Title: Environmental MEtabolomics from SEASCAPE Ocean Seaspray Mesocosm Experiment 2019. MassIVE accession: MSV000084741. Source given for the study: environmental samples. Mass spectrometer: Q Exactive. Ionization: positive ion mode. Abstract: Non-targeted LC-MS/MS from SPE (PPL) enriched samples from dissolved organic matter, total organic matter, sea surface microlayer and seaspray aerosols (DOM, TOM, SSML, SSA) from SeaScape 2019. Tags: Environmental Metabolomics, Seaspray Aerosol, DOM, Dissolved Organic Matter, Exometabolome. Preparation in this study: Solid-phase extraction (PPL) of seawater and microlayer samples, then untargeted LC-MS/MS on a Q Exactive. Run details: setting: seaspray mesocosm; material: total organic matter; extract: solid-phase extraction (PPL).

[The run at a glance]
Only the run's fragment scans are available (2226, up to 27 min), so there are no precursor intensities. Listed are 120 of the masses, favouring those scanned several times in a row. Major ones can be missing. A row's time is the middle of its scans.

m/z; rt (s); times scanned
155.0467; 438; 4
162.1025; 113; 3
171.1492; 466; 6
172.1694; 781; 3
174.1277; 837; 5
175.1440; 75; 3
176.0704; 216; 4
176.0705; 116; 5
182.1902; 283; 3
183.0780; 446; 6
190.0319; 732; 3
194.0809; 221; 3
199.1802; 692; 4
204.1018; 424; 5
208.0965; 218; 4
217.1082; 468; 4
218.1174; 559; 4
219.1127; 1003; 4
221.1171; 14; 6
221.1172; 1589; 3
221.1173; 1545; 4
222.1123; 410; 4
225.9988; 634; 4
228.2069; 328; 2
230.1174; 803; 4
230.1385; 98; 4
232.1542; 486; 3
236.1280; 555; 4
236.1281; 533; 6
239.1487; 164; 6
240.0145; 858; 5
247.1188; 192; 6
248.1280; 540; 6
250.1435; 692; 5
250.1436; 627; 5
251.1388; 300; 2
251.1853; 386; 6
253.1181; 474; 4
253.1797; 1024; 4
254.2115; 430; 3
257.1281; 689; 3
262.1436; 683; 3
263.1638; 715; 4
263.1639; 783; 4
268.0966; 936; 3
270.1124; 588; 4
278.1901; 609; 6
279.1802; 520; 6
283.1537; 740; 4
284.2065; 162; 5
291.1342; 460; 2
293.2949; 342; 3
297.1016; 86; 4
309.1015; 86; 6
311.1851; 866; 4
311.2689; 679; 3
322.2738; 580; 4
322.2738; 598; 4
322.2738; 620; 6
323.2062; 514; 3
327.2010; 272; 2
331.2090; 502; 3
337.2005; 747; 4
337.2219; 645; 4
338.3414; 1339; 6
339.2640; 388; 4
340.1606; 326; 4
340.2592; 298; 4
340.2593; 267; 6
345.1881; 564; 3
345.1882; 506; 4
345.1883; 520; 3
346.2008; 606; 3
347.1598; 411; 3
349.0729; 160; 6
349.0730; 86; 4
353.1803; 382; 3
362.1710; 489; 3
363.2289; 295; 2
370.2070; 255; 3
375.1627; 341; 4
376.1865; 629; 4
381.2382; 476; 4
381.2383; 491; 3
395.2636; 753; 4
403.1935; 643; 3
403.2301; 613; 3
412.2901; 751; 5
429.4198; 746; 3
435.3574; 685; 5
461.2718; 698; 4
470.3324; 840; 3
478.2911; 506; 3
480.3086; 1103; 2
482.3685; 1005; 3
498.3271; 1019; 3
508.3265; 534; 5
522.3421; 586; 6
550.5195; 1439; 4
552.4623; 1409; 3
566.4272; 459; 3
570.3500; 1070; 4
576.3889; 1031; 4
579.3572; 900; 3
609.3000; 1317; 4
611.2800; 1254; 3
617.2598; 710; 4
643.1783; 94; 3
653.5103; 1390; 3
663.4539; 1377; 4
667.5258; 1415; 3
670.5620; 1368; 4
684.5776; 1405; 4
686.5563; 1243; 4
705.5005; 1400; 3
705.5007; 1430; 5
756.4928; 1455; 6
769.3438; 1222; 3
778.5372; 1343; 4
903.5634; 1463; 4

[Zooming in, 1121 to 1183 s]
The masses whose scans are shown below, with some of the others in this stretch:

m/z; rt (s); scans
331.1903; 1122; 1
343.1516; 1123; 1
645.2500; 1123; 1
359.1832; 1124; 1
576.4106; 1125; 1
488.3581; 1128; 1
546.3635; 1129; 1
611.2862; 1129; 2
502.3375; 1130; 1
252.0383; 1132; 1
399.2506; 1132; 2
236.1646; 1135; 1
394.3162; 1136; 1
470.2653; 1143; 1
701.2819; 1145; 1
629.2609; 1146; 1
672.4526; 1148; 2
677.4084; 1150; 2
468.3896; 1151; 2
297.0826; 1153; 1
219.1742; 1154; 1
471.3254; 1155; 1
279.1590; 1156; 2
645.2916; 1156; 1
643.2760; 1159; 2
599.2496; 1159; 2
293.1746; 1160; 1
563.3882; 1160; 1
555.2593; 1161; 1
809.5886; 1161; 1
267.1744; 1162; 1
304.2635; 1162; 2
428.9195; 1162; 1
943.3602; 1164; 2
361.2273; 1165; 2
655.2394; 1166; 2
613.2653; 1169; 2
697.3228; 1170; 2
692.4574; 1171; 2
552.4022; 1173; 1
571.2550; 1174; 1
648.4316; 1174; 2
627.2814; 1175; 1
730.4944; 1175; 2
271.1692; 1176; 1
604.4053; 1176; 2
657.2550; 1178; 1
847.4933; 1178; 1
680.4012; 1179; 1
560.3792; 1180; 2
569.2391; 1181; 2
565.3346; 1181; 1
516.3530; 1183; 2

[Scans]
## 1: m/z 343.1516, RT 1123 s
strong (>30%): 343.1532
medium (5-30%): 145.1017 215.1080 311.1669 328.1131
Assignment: Ion formula probably C18H24NaO5+. A better scan would help confirm this.

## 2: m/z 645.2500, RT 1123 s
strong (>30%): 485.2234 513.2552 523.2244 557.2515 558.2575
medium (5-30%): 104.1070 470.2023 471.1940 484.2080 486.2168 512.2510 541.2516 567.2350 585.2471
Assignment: Small ions: 104.1070 C5H14NO+. Often a marker: 104.1070 (choline); isomers are possible.

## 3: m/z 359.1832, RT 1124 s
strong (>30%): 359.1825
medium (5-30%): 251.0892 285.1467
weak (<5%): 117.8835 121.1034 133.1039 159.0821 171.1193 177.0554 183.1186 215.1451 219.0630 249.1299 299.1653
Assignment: Ion C19H28NaO5+, likely [M+Na]+ of C19H28O5; structure open. Estimated probability 0.71.
Peak assignments: 219.0630 C10H12NaO4+ (loss of C9H16O); 251.0892 C11H16NaO5+ (loss of C8H12); 285.1467 C16H22NaO3+ (loss of C3H6O2); 359.1825 C19H28NaO5+ precursor

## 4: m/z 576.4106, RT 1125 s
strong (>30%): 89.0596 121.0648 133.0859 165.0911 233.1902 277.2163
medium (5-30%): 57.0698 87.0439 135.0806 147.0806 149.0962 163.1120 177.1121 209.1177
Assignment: [M+NH4]+ of C30H54O9; best candidate, uncertain: Anapoe-X-114, CC(C)(C)CC(C)(C)c1ccc(OCCOCCOCCOCCOCCOCCOCCOCCO)cc1. Estimated probability 0.52.
Peak assignments: 57.0698 C4H9+; 87.0439 C4H7O2+; 89.0596 C4H9O2+; 121.0648 C8H9O+; 133.0859 C6H13O3+; 135.0806 C9H11O+; 147.0806 C10H11O+; 149.0962 C10H13O+; 163.1120 C11H15O+; 165.0911 C10H13O2+; 177.1121 C8H17O4+; 209.1177 C12H17O3+; 233.1902 C16H25O+; 277.2163 C18H29O2+
Ranked candidates for C30H54O9 [M+NH4]+: Anapoe-X-114, CC(C)(C)CC(C)(C)c1ccc(OCCOCCOCCOCCOCCOCCOCCOCCO)cc1: 52%; CCCCCCCCc1ccc(OCCOCCOCCOCCOCCOCCOCCOCCO)cc1: 11%; something else: 37%

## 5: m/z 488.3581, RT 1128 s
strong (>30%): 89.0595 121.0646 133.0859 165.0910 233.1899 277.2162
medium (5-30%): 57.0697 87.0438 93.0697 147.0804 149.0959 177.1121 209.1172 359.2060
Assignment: Likely CC(C)(C)CC(C)(C)c1ccc(OCCOCCOCCOCCOCCOCCO)cc1 (C26H46O7, [M+NH4]+). Estimated probability 0.76. Likely class: Benzene and substituted derivatives.
Peak assignments: 57.0697 C4H9+ (piece *C(C)(C)C); 87.0438 C4H7O2+; 93.0697 C7H9+; 121.0646 C8H9O+; 147.0804 C10H11O+; 149.0959 C10H13O+; 165.0910 C10H13O2+; 209.1172 C12H17O3+; 233.1899 C16H25O+ (piece *CCOc1ccc(C(C)(C)CC(C)(C)C)cc1); 359.2060 C18H31O7+ (piece *c1ccc(OCCOCCOCCOCCOCCOCCO)cc1)
Ranked candidates for C26H46O7 [M+NH4]+: CC(C)(C)CC(C)(C)c1ccc(OCCOCCOCCOCCOCCOCCO)cc1: 76%; something else: 24%

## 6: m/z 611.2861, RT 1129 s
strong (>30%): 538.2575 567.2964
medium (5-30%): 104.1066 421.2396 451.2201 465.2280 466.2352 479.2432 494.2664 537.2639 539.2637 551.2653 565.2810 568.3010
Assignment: Ion C35H39N4O6+, likely [M+H]+ of C35H38N4O6; structure open. Estimated probability 0.92.
Peak assignments: 104.1066 C5H14NO+; 465.2280 C29H29N4O2+ (loss of C6H10O4); 538.2575 C34H36NO5+ (loss of CH3N3O); 551.2653 C33H35N4O4+ (loss of C2H4O2); 565.2810 C34H37N4O4+ (loss of CH2O2); 567.2964 C34H39N4O4+ (loss of CO2)

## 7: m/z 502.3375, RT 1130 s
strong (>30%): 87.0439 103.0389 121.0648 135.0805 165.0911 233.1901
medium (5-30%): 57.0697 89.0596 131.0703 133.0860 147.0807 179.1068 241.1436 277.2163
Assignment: [M+NH4]+ of C26H44O8; best candidate, uncertain: CC(C)(C)CC(C)(C)c1ccc(OCCOCCOCCOCCOCCOCC(=O)O)cc1. Estimated probability 0.58.
Peak assignments: 57.0697 C4H9+; 87.0439 C4H7O2+; 89.0596 C4H9O2+; 103.0389 C4H7O3+; 121.0648 C8H9O+; 131.0703 C6H11O3+; 133.0860 C6H13O3+; 135.0805 C9H11O+; 147.0807 C10H11O+; 165.0911 C10H13O2+; 179.1068 C11H15O2+; 233.1901 C16H25O+; 241.1436 C13H21O4+; 277.2163 C18H29O2+
Ranked candidates for C26H44O8 [M+NH4]+: CC(C)(C)CC(C)(C)c1ccc(OCCOCCOCCOCCOCCOCC(=O)O)cc1: 58%; CCCCCCCCc1ccc(OCCOCCOCCOCCOCCOCC(=O)O)cc1: 12%; CCCCCC(C)(C)c1ccc(OCCOCCOCCOCCOCCOCC(=O)O)cc1: 3%; something else: 27%

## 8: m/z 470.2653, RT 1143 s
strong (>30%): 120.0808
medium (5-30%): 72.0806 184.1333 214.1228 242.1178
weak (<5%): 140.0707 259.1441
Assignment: Ion formula probably C26H36N3O5+. Estimated probability 0.69.
Peak assignments: 72.0806 C4H10N+; 120.0808 C8H10N+; 184.1333 C10H18NO2+; 214.1228 C14H16NO+; 242.1178 C15H16NO2+; 259.1441 C15H19N2O2+

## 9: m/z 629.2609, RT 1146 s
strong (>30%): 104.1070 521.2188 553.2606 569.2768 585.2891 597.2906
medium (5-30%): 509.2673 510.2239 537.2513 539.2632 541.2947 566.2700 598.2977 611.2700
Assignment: Small ions: 104.1070 C5H14NO+. Often a marker: 104.1070 (choline); isomers are possible.

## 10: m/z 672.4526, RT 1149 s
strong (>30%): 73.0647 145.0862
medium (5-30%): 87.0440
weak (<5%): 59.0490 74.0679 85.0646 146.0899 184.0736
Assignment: Ion C32H66NO13+, likely [M+NH4]+ of C32H62O13; structure open. Estimated probability 0.88.
Peak assignments: 73.0647 C4H9O+; 87.0440 C4H7O2+; 145.0862 C7H13O3+

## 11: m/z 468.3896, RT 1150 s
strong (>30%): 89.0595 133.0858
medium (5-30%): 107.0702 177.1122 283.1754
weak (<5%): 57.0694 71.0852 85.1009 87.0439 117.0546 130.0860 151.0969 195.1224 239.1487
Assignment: Ion C24H54NO7+, likely [M+NH4]+ of C24H50O7; structure open. Estimated probability 0.83. Likely class: Organooxygen compounds.
Peak assignments: 71.0852 C5H11+; 107.0702 C4H11O3+; 239.1487 C10H23O6+; 283.1754 C12H27O7+ (loss of C12H27N)
Ranked candidates for C24H50O7 [M+NH4]+: Hexaethylene glycol monododecyl ether, CCCCCCCCCCCCOCCOCCOCCOCCOCCOCCO: 38%; CCCCCCCCCCC(C)OCCOCCOCCOCCOCCOCCO (in silico): 5%; something else: 57%

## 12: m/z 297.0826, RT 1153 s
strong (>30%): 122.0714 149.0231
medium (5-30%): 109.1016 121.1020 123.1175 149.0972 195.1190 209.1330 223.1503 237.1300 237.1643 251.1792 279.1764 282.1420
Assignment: Small ions: 122.0714 C6H8N3+.

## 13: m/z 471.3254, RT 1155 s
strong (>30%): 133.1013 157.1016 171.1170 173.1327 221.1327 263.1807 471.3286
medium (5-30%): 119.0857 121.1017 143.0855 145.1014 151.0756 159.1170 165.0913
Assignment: Candidate ion formulas, none certain: C33H43O2+ 0.79. Assuming C33H43O2+: assigned product ions: 221.1327 C17H17+, 173.1327 C13H17+, 171.1170 C13H15+, 165.0913 C10H13O2+, 159.1170 C12H15+, 157.1016 C12H13+, 151.0756 C9H11O2+, 145.1014 C11H13+, 143.0855 C11H11+, 133.1013 C10H13+, 121.1017 C9H13+, 119.0857 C9H11+.

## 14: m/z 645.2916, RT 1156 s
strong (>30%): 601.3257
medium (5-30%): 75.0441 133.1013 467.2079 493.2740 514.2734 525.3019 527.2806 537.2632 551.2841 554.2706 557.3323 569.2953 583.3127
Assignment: Small ions: 133.1013 C10H13+, 75.0441 C3H7O2+.

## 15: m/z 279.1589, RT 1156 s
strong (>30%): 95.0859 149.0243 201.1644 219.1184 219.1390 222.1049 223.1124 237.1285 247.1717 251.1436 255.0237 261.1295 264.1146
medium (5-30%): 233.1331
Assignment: The ion is C16H23O4+. A better scan would help confirm this.

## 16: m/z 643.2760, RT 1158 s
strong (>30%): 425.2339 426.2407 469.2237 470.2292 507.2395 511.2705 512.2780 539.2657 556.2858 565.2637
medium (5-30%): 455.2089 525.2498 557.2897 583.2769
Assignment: Ion C35H39N4O8+, likely [M+H]+ of C35H38N4O8; structure open. A better scan would help confirm this. Estimated probability 0.75.
Peak assignments: 425.2339 C27H29N4O+; 469.2237 C28H29N4O3+ (loss of C7H10O5); 470.2292 C25H32N3O6+ (loss of C10H7NO2); 507.2395 C31H31N4O3+ (loss of C4H8O5); 539.2657 C32H35N4O4+ (loss of C3H4O4)

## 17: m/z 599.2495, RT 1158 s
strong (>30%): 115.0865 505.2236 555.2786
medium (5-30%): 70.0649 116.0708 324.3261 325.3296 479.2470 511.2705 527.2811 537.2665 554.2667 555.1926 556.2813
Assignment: The ion is C33H35N4O7+. A better scan would help confirm this.

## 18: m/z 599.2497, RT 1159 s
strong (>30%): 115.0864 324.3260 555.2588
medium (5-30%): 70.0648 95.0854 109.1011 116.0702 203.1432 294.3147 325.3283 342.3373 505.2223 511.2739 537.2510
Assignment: Ion C33H35N4O7+, likely [M+H]+ of C33H34N4O7; structure open. Estimated probability 0.89. Likely class: Tetrapyrroles and derivatives. A better scan would help confirm this.
Peak assignments: 70.0648 C4H8N+; 95.0854 C7H11+; 109.1011 C8H13+; 115.0864 C5H11N2O+; 116.0702 C5H10NO2+; 203.1432 C14H19O+; 537.2510 C32H33N4O4+ (loss of CH2O3); 555.2588 C32H35N4O5+ (loss of CO2)

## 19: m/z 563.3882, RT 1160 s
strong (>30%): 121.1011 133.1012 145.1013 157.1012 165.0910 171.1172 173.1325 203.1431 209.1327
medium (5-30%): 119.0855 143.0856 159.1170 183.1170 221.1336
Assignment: Ion formula probably C40H51O2+. Estimated probability 0.85. Likely class: Prenol lipids.
Peak assignments: 119.0855 C9H11+; 121.1011 C9H13+; 133.1012 C10H13+; 143.0856 C11H11+; 145.1013 C11H13+; 157.1012 C12H13+; 159.1170 C12H15+; 165.0910 C10H13O2+; 171.1172 C13H15+; 173.1325 C13H17+; 183.1170 C14H15+; 203.1431 C14H19O+; 209.1327 C16H17+

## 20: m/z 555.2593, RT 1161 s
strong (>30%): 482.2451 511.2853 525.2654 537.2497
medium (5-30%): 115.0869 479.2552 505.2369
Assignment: Mass differences fit H2O to 537.2497. Small ions: 115.0869 C5H11N2O+.

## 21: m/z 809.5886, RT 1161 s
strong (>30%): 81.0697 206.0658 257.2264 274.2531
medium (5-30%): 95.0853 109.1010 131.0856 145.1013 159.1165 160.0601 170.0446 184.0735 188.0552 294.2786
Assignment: Small ions: 170.0446 C7H8NO4+, 160.0601 C6H10NO4+, 159.1165 C12H15+, 145.1013 C11H13+, 131.0856 C10H11+, 109.1010 C8H13+, 95.0853 C7H11+, 81.0697 C6H9+.

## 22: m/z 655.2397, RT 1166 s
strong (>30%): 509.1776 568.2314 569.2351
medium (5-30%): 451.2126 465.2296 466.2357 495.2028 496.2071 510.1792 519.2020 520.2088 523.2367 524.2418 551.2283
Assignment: Candidate ion formulas, none certain: C35H35N4O9+ 0.20.

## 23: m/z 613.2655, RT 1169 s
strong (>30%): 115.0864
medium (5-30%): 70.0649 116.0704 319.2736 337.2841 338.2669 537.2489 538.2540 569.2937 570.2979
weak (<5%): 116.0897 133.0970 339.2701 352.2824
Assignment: Small ions: 116.0704 C5H10NO2+, 115.0864 C5H11N2O+, 70.0649 C4H8N+. Often a marker: 70.0649 (proline immonium); isomers are possible.

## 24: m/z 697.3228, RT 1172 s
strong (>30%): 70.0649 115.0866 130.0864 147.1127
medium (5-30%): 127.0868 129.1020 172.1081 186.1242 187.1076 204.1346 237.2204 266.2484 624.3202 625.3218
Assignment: Small ions: 172.1081 C7H14N3O2+, 147.1127 C6H15N2O2+, 130.0864 C6H12NO2+, 129.1020 C6H13N2O+, 127.0868 C6H11N2O+, 115.0866 C5H11N2O+, 70.0649 C4H8N+. Often a marker: 70.0649 (proline immonium); isomers are possible.

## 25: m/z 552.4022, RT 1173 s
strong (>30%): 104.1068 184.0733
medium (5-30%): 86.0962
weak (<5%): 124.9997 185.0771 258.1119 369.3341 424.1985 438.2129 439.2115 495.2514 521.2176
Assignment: Level 3: LPC 20:0 | C28H58NO7P | [M+H]+.
Peak assignments: 86.0962 C5H12N+; 104.1068 C5H14NO+; 184.0733 C5H15NO4P+

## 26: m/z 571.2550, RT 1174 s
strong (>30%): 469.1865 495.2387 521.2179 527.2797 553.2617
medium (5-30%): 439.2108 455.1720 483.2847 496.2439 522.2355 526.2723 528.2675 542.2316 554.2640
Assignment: Ion formula probably C32H35N4O6+. A better scan would help confirm this.

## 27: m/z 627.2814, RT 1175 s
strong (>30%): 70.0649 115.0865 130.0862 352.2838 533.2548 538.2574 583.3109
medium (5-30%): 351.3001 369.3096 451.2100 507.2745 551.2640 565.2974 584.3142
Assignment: Ion formula probably C35H39N4O7+. A better scan would help confirm this. Estimated probability 0.69.
Peak assignments: 70.0649 C4H8N+; 115.0865 C5H11N2O+; 130.0862 C6H12NO2+; 538.2574 C34H36NO5+ (loss of CH3N3O2); 551.2640 C33H35N4O4+ (loss of C2H4O3)

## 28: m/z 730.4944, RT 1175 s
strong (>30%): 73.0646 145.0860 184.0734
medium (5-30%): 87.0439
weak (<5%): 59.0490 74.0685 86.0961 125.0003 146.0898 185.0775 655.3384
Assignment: Small ions: 145.0860 C7H13O3+, 87.0439 C4H7O2+, 73.0646 C4H9O+.

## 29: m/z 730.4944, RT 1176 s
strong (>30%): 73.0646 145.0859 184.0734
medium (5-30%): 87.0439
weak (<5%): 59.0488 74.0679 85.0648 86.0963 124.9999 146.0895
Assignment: Small ions: 145.0859 C7H13O3+, 87.0439 C4H7O2+, 73.0646 C4H9O+.

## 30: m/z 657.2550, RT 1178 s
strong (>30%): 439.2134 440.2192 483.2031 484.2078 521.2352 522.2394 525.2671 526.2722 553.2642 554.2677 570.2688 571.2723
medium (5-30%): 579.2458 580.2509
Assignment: The ion is C35H37N4O9+. A better scan would help confirm this.

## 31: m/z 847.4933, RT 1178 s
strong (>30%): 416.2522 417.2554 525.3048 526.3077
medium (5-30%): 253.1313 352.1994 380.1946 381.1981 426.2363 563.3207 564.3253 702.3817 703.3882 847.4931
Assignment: Ion C44H68N6NaO9+, likely [M+Na]+ of C44H68N6O9; structure open. Estimated probability 0.80.
Peak assignments: 253.1313 C14H18N2NaO+; 352.1994 C19H27N3NaO2+; 380.1946 C20H27N3NaO3+; 416.2522 C21H35N3NaO4+; 426.2363 C22H33N3NaO4+; 564.3253 C27H47N3NaO8+; 702.3817 C37H53N5NaO7+ (loss of C7H15NO2); 847.4931 C44H68N6NaO9+ precursor

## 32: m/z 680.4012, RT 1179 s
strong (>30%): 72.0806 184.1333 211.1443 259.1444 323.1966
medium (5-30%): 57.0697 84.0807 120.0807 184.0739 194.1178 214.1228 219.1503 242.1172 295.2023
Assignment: Small ions: 120.0807 C8H10N+, 84.0807 C5H10N+, 72.0806 C4H10N+, 57.0697 C4H9+. Often a marker: 120.0807 (phenylalanine immonium); isomers are possible.

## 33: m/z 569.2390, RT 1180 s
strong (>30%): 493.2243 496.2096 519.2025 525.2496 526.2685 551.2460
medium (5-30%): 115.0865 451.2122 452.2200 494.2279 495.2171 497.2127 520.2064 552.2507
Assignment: The ion is C32H33N4O6+. A better scan would help confirm this.

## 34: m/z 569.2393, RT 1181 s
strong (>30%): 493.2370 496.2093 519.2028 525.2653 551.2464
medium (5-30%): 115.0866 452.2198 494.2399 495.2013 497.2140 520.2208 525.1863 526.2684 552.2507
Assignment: The ion is C32H33N4O6+. A better scan would help confirm this.

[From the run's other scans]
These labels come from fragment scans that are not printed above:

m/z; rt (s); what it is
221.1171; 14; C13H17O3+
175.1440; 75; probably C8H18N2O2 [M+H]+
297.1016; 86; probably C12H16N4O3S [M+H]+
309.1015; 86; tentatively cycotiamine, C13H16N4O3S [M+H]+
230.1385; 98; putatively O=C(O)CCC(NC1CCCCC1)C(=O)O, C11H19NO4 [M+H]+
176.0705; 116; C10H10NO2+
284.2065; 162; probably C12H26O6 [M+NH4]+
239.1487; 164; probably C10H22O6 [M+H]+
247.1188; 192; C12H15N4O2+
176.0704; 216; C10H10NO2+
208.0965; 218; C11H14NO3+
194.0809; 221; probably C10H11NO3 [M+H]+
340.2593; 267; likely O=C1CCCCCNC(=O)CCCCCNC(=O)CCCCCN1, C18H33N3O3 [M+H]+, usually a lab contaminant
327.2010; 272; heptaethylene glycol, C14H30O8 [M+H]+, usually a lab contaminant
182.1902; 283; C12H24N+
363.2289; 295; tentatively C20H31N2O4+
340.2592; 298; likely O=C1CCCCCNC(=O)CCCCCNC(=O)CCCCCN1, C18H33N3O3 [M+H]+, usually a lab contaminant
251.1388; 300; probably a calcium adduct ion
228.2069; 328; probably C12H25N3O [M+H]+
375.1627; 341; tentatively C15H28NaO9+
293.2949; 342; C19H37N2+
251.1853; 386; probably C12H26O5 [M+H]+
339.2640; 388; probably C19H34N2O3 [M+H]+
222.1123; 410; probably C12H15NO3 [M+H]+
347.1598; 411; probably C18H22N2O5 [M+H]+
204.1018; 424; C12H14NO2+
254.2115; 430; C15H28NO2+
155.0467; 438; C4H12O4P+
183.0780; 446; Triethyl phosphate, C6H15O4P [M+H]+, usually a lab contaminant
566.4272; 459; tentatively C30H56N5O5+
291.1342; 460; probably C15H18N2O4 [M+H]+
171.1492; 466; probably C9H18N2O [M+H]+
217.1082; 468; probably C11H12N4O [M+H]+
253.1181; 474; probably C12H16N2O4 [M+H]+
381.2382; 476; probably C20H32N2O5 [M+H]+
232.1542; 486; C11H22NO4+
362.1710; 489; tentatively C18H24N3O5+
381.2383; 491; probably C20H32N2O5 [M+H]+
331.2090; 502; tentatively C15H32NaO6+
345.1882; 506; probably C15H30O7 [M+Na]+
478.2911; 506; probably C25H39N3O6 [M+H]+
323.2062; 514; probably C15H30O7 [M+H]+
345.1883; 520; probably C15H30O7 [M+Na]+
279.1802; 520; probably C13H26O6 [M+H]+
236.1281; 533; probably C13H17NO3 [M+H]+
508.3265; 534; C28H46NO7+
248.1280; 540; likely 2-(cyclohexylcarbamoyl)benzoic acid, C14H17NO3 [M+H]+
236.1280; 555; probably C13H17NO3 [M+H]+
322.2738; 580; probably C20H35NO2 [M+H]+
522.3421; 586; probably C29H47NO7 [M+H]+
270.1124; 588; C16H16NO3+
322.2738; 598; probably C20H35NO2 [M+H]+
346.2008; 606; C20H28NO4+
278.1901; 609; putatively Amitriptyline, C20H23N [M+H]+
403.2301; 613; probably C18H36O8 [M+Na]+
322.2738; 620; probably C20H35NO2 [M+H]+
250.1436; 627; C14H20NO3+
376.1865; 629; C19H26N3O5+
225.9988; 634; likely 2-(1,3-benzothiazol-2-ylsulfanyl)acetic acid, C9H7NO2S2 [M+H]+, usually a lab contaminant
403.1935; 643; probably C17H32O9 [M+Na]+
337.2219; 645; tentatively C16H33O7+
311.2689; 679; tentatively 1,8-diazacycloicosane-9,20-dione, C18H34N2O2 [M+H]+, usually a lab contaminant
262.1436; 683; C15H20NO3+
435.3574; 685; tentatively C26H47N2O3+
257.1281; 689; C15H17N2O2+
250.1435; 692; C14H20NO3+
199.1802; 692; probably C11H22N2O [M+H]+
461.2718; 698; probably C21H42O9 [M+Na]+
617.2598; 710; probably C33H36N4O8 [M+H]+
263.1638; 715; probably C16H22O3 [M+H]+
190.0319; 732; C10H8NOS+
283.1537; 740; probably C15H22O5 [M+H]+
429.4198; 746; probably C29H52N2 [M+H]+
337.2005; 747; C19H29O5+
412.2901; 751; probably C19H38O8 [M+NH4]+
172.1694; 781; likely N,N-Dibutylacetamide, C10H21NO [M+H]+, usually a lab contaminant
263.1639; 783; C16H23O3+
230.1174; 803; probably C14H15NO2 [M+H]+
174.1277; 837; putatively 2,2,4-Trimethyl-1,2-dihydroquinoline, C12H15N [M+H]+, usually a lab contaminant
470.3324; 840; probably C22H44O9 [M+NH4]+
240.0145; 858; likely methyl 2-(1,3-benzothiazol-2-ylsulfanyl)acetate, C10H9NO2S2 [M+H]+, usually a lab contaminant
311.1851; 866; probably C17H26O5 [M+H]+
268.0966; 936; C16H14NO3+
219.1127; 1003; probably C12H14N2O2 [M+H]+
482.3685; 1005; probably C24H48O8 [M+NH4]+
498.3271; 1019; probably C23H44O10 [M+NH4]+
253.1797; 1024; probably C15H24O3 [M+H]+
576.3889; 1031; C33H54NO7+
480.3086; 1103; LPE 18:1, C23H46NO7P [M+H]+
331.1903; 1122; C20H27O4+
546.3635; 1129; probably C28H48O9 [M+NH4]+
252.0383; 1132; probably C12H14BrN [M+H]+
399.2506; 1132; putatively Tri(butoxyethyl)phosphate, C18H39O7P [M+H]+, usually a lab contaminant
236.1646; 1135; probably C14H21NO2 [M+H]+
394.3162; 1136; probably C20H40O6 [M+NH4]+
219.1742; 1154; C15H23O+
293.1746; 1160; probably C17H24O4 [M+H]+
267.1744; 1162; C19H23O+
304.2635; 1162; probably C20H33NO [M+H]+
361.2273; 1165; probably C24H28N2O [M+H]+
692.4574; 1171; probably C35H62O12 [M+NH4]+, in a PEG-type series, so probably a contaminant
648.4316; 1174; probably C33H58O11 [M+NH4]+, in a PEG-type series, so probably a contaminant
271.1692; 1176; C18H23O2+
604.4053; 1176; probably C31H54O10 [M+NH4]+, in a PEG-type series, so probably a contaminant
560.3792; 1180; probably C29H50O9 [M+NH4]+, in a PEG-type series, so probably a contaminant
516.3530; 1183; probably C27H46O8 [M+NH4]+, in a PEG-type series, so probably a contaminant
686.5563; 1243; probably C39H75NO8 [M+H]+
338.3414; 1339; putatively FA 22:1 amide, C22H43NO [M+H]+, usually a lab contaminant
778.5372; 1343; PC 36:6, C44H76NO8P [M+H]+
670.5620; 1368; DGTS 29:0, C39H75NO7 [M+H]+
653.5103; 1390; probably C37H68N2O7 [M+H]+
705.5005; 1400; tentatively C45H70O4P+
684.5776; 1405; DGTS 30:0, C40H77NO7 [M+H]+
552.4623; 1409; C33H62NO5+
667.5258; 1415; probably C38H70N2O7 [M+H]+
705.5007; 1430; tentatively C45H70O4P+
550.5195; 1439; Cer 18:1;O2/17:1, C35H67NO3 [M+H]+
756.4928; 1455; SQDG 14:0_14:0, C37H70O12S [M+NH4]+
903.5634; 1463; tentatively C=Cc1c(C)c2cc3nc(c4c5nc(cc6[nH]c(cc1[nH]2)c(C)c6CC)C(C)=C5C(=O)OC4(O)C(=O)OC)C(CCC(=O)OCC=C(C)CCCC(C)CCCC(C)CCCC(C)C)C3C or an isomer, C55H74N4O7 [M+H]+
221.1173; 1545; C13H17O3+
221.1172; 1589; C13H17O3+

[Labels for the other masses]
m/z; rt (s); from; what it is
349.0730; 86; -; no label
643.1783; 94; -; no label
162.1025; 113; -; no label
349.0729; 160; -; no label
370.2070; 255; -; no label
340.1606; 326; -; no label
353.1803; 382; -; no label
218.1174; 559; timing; probably [M+H-H2O]+ of the molecule that gives 236.1280 (C13H17NO3)
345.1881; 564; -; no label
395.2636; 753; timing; probably [M+H]+ of the molecule that gives 412.2901 (C19H38O8)
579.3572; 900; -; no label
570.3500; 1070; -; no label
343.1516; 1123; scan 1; tentatively C18H24NaO5+
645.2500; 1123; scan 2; no label
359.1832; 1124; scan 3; probably C19H28O5 [M+Na]+
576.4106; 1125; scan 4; tentatively Anapoe-X-114, C30H54O9 [M+NH4]+, usually a lab contaminant
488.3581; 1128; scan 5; likely CC(C)(C)CC(C)(C)c1ccc(OCCOCCOCCOCCOCCOCCO)cc1, C26H46O7 [M+NH4]+, usually a lab contaminant
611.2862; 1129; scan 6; probably C35H38N4O6 [M+H]+
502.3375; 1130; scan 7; tentatively CC(C)(C)CC(C)(C)c1ccc(OCCOCCOCCOCCOCCOCC(=O)O)cc1, C26H44O8 [M+NH4]+, usually a lab contaminant
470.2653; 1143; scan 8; tentatively C26H36N3O5+
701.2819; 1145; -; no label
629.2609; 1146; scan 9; no label
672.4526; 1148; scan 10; probably C32H62O13 [M+NH4]+
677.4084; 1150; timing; probably [M+Na]+ of the molecule that gives 672.4526 (C32H62O13)
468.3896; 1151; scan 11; probably C24H50O7 [M+NH4]+
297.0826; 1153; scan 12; no label
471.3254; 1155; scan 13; no label
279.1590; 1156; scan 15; probably C16H23O4+
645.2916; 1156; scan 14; no label
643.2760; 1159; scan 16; probably C35H38N4O8 [M+H]+
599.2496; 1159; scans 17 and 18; probably C33H34N4O7 [M+H]+
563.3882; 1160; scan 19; tentatively C40H51O2+
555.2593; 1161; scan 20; no label
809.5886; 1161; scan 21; no label
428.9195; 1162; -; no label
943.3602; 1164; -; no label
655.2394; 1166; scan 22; no label
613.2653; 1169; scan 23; no label
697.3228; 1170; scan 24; no label
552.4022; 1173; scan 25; LPC 20:0, C28H58NO7P [M+H]+
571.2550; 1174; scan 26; tentatively C32H35N4O6+
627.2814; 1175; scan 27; tentatively C35H39N4O7+
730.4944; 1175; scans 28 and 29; no label
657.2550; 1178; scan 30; probably C35H37N4O9+
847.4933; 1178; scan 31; probably C44H68N6O9 [M+Na]+
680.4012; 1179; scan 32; no label
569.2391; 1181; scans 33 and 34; probably C32H33N4O6+
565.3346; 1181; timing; probably [M+Na]+ of the molecule that gives 560.3792 (C29H50O9), in a PEG-type series, so probably a contaminant
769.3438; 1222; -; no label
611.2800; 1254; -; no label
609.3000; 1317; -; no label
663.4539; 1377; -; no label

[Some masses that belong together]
- At 555 s, 2 masses probably come from one molecule, C13H17NO3: 236.1280 [M+H]+ and 218.1174 [M+H-H2O]+.
- At 751 s, 2 masses probably come from one molecule, C19H38O8: 412.2901 [M+NH4]+ and 395.2636 [M+H]+.
- At 1148 s, 2 masses probably come from one molecule, C32H62O13: 672.4526 [M+NH4]+ and 677.4084 [M+Na]+.
- At 1180 s, 2 masses probably come from one molecule, C29H50O9, in a PEG-type series, so probably a contaminant: 560.3792 [M+NH4]+ and 565.3346 [M+Na]+.